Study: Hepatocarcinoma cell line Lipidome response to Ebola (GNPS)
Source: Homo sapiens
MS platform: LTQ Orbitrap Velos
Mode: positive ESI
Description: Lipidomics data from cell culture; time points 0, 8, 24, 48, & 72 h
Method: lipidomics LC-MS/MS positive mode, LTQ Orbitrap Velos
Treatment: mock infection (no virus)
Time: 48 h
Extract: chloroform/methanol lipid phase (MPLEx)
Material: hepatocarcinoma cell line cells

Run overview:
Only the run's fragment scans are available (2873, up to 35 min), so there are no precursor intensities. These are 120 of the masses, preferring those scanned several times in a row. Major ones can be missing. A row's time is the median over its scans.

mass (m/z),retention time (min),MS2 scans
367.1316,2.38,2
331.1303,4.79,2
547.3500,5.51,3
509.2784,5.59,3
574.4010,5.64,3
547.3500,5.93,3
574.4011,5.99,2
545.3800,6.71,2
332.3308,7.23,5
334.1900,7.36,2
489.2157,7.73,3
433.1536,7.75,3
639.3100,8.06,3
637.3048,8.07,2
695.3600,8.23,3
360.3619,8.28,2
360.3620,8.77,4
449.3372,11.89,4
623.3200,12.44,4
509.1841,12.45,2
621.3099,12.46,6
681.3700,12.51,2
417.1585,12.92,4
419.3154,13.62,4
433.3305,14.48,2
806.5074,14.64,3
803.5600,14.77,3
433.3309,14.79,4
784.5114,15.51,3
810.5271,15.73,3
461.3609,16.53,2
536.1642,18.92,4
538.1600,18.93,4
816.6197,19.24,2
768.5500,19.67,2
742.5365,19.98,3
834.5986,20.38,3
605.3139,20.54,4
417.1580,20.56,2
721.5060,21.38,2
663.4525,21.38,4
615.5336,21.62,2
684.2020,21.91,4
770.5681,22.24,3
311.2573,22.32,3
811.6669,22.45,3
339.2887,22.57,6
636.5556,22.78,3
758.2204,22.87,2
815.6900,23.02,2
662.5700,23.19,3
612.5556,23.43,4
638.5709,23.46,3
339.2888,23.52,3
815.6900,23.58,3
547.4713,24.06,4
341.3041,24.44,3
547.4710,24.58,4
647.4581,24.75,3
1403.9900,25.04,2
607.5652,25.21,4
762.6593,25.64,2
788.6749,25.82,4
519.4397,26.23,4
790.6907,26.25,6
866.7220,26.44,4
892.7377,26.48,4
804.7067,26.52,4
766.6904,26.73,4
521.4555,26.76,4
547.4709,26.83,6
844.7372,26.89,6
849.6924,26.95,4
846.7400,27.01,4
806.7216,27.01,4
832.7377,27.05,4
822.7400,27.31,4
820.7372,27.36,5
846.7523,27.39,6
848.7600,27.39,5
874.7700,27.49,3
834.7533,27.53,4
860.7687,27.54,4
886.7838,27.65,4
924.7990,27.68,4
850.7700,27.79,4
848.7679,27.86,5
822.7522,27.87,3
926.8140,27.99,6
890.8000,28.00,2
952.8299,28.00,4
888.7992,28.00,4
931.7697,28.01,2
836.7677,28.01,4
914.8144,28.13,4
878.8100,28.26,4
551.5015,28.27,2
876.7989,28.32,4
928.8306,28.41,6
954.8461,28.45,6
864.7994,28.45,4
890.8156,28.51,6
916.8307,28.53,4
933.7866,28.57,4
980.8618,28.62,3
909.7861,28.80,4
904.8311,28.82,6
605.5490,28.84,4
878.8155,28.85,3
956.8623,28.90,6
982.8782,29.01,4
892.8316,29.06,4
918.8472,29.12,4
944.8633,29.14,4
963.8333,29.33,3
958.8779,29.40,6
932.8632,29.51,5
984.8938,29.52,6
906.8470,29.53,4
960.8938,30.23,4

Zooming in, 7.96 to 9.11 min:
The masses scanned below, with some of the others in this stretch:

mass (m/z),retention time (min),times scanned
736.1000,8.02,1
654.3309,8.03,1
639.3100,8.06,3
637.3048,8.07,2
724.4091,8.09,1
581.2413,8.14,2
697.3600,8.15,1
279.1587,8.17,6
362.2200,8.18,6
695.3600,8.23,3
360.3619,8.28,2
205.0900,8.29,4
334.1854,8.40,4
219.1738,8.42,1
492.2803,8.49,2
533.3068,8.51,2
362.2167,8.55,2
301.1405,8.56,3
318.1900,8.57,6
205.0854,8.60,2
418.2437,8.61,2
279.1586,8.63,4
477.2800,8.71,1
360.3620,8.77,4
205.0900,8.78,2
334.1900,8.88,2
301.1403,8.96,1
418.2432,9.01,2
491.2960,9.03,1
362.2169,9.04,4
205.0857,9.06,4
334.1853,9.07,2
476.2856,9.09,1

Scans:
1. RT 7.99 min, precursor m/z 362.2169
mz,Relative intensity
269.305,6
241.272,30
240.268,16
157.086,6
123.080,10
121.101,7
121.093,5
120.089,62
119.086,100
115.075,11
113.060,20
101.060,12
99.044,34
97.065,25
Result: Ion C17H32NO7+, likely [M+NH4]+ of C17H28O7; structure open. A better scan would help confirm this. Confidence 0.74.
Peaks: 97.065 C6H9O+; 99.044 C5H7O2+; 101.060 C5H9O2+; 113.060 C6H9O2+; 115.075 C6H11O2+; 119.086 C9H11+; 121.101 C9H13+; 123.080 C8H11O+; 157.086 C8H13O3+

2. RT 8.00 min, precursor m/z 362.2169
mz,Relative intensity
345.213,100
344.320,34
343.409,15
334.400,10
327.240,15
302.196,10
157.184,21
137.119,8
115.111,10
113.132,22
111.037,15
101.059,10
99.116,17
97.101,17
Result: Composition C17H32NO7+; not identified further. A better scan would help confirm this.

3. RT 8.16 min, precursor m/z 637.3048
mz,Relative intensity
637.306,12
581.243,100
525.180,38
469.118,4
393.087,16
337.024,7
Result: Tentative composition C33H51O8P2+. Another ion of the same compound would help confirm this. Confidence 0.77.
Peaks: 337.024 C11H15O8P2+; 393.087 C15H23O8P2+; 469.118 C21H27O8P2+; 525.180 C25H35O8P2+; 581.243 C29H43O8P2+ loss of C4H8; 637.306 precursor

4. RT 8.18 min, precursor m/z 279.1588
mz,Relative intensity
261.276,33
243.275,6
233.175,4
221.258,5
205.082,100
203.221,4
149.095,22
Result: Ion C16H23O4+, likely [M+H]+ of C16H22O4; structure open. Some main peaks are unassigned, so the spectrum may be mixed.

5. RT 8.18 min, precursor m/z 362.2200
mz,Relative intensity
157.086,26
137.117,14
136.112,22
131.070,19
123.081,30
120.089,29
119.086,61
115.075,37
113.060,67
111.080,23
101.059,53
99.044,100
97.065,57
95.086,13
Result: Small ions: 157.086 C8H13O3+, 136.112 C9H14N+, 131.070 C6H11O3+, 123.081 C8H11O+, 119.086 C9H11+, 115.075 C6H11O2+, 113.060 C6H9O2+, 111.080 C7H11O+, 101.059 C5H9O2+, 99.044 C5H7O2+, 97.065 C6H9O+, 95.086 C7H11+. Formula: undetermined. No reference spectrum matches.

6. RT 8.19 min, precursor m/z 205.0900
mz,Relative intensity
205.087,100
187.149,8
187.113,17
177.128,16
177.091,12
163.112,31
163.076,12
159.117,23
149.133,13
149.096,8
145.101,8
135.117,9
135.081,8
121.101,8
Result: Small ions: 159.117 C12H15+. Formula: undetermined. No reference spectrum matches.

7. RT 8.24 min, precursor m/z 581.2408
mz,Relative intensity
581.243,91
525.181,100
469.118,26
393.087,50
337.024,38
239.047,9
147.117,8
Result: Losses from the precursor: C4H8 to 525.181. Formula candidates: C23H42NaO15+, score 0.57. If right, neutral C23H42O15, [M+Na]+. Under C23H42NaO15+: peaks explained: 525.181 C19H34NaO15+, 469.118 C15H26NaO15+, 393.087 C11H21O15+, 147.117 C11H15+. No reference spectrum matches.

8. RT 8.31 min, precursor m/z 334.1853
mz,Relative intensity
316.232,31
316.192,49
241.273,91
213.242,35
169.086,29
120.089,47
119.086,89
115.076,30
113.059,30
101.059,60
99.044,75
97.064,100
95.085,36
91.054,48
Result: Small ions: 169.086 C9H13O3+, 119.086 C9H11+, 115.076 C6H11O2+, 101.059 C5H9O2+, 97.064 C6H9O+, 91.054 C7H7+. Commonly read as 91.054 (benzyl or tropylium), though other structures fit. Formula: undetermined. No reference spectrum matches.

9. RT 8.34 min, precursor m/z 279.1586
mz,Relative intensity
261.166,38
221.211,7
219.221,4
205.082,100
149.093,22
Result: Composition C16H23O4+; not identified further. A better scan would help confirm this. Some main peaks are unassigned, so the spectrum may be mixed.

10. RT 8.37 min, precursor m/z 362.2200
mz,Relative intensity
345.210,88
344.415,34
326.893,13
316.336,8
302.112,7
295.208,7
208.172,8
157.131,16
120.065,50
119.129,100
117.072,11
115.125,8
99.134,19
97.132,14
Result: Small ions: 120.065 C4H10NO3+, 119.129 C4H15N4+. Formula: undetermined. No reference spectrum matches.

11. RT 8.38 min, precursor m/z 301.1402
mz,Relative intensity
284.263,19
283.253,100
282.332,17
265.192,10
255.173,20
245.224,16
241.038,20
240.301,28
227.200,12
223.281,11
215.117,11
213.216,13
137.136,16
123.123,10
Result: Composition C16H22NaO4+; not identified further. Another ion of the same compound would help confirm this. Some main peaks are unassigned, so the spectrum may be mixed.

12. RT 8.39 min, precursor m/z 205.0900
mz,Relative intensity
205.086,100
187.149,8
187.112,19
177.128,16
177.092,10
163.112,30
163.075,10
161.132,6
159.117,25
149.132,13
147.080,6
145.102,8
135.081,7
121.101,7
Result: Small ions: 159.117 C12H15+. Formula: undetermined. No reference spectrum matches.

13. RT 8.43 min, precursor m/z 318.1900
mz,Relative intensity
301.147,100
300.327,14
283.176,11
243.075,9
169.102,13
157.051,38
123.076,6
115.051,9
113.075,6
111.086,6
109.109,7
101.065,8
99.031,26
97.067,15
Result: Composition C15H28NO6+; not identified further. A better scan would help confirm this. Some main peaks are unassigned, so the spectrum may be mixed.

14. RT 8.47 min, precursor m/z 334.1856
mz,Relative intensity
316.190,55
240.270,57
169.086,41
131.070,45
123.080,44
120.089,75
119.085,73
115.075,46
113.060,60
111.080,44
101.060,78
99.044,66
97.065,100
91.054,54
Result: Tentative composition C15H28NO7+. This spectrum alone may not be enough to confirm it. Confidence 0.81.
Peaks: 91.054 C7H7+; 97.065 C6H9O+; 99.044 C5H7O2+; 101.060 C5H9O2+; 111.080 C7H11O+; 113.060 C6H9O2+; 115.075 C6H11O2+; 119.085 C9H11+; 123.080 C8H11O+; 131.070 C6H11O3+; 169.086 C9H13O3+

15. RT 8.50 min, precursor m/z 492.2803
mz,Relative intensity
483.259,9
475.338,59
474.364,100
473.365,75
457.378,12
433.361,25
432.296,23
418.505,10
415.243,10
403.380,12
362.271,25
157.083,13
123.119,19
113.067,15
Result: Composition C23H42NO10+; not identified further. A better scan would help confirm this. Some main peaks are unassigned, so the spectrum may be mixed.

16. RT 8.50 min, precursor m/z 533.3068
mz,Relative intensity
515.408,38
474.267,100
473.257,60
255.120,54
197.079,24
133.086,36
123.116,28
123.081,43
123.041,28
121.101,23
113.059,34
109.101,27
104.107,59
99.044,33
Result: Tentative composition C25H45N2O10+. Another ion of the same compound would help confirm this.

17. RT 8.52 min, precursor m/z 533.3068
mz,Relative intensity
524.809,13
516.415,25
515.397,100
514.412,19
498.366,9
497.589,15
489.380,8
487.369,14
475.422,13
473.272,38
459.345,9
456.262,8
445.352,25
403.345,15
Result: Tentative composition C25H45N2O10+. Another ion of the same compound would help confirm this. Some main peaks are unassigned, so the spectrum may be mixed.

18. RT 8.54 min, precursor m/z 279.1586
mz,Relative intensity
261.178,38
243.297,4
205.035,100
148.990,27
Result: Composition C16H23O4+; not identified further. A better scan would help confirm this. Some main peaks are unassigned, so the spectrum may be mixed.

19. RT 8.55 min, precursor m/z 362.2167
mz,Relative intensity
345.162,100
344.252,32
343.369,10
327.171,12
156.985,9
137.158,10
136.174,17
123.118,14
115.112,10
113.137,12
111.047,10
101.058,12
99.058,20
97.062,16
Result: Tentative composition C17H32NO7+. Some main peaks are unassigned, so the spectrum may be mixed.

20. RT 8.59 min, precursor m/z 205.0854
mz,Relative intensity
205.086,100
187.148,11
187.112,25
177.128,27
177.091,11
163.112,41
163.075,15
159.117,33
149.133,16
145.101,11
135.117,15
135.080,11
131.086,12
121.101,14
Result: Tentative composition C12H13O3+. A better scan would help confirm this.

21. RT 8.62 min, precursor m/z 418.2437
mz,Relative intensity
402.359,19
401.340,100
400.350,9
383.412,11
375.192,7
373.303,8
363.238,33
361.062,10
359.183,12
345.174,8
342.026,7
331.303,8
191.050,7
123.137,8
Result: Tentative composition C20H36NO8+. A better scan would help confirm this. Some main peaks are unassigned, so the spectrum may be mixed.

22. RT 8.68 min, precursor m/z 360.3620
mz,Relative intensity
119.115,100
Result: Composition C25H46N+; not identified further. Some main peaks are unassigned, so the spectrum may be mixed.

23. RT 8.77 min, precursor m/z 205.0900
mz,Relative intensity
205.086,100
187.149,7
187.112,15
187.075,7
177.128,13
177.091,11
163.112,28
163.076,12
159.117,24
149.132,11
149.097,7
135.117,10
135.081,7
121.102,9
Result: Formula: undetermined. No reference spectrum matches.

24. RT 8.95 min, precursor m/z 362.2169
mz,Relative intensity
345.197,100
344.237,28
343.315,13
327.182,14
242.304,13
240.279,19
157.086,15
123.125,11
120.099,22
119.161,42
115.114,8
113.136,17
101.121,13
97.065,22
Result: Small ions: 157.086 C8H13O3+, 97.065 C6H9O+. Formula: undetermined. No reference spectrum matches.

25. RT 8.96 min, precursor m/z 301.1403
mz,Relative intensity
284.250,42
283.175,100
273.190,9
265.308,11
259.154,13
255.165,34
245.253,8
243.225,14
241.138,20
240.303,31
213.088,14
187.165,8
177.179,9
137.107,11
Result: Composition C16H22NaO4+; not identified further. Another ion of the same compound would help confirm this. Some main peaks are unassigned, so the spectrum may be mixed.

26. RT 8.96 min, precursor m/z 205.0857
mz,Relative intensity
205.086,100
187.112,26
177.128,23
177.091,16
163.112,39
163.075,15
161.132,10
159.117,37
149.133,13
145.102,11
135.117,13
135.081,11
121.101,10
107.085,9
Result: Tentative composition C12H13O3+. A better scan would help confirm this.

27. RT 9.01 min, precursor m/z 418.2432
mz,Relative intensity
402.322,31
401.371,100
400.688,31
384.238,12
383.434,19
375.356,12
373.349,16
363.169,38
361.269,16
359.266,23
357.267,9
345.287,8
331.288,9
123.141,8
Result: Tentative composition C20H36NO8+. A better scan would help confirm this. Some main peaks are unassigned, so the spectrum may be mixed.

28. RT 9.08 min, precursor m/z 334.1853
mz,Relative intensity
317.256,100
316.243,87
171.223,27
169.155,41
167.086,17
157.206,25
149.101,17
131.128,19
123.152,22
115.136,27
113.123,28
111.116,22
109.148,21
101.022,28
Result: Composition C15H28NO7+; not identified further. A better scan would help confirm this. Some main peaks are unassigned, so the spectrum may be mixed.

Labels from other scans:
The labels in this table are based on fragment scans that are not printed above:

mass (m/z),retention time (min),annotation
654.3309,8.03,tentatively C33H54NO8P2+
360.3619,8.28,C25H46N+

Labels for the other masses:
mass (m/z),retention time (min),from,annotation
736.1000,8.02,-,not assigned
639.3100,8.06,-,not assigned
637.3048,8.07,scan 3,tentatively C33H51O8P2+
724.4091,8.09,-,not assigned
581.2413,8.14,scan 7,not assigned
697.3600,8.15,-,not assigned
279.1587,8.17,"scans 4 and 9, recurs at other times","probably C16H22O4 [M+H]+ (the spectrum may be mixed) (perhaps background, or a peak's tail)"
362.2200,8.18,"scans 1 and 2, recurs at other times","probably C17H28O7 [M+NH4]+ (perhaps background, or a peak's tail)"
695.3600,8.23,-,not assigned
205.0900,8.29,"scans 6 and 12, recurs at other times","not assigned (perhaps background, or a peak's tail)"
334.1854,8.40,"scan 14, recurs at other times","tentatively C15H28NO7+ (perhaps background, or a peak's tail)"
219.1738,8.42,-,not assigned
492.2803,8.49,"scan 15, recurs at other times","probably C23H42NO10+ (the spectrum may be mixed) (perhaps background, or a peak's tail)"
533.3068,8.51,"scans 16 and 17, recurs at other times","tentatively C25H45N2O10+ (perhaps background, or a peak's tail)"
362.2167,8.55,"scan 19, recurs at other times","tentatively C17H32NO7+ (the spectrum may be mixed) (perhaps background, or a peak's tail)"
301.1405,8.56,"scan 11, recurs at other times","probably C16H22NaO4+ (the spectrum may be mixed) (perhaps background, or a peak's tail)"
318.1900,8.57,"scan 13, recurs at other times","probably C15H28NO6+ (the spectrum may be mixed) (perhaps background, or a peak's tail)"
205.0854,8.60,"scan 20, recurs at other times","tentatively C12H13O3+ (perhaps background, or a peak's tail)"
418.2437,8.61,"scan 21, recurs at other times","tentatively C20H36NO8+ (the spectrum may be mixed) (perhaps background, or a peak's tail)"
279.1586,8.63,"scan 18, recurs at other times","probably C16H23O4+ (the spectrum may be mixed) (perhaps background, or a peak's tail)"
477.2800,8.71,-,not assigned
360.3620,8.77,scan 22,probably C25H46N+ (the spectrum may be mixed)
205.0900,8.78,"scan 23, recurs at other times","not assigned (perhaps background, or a peak's tail)"
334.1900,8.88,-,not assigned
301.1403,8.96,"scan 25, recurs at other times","probably C16H22NaO4+ (the spectrum may be mixed) (perhaps background, or a peak's tail)"
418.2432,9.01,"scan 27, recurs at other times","tentatively C20H36NO8+ (the spectrum may be mixed) (perhaps background, or a peak's tail)"
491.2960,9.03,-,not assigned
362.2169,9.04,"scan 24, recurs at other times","not assigned (perhaps background, or a peak's tail)"
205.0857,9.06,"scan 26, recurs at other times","tentatively C12H13O3+ (perhaps background, or a peak's tail)"
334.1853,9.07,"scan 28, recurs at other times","probably C15H28NO7+ (the spectrum may be mixed) (perhaps background, or a peak's tail)"
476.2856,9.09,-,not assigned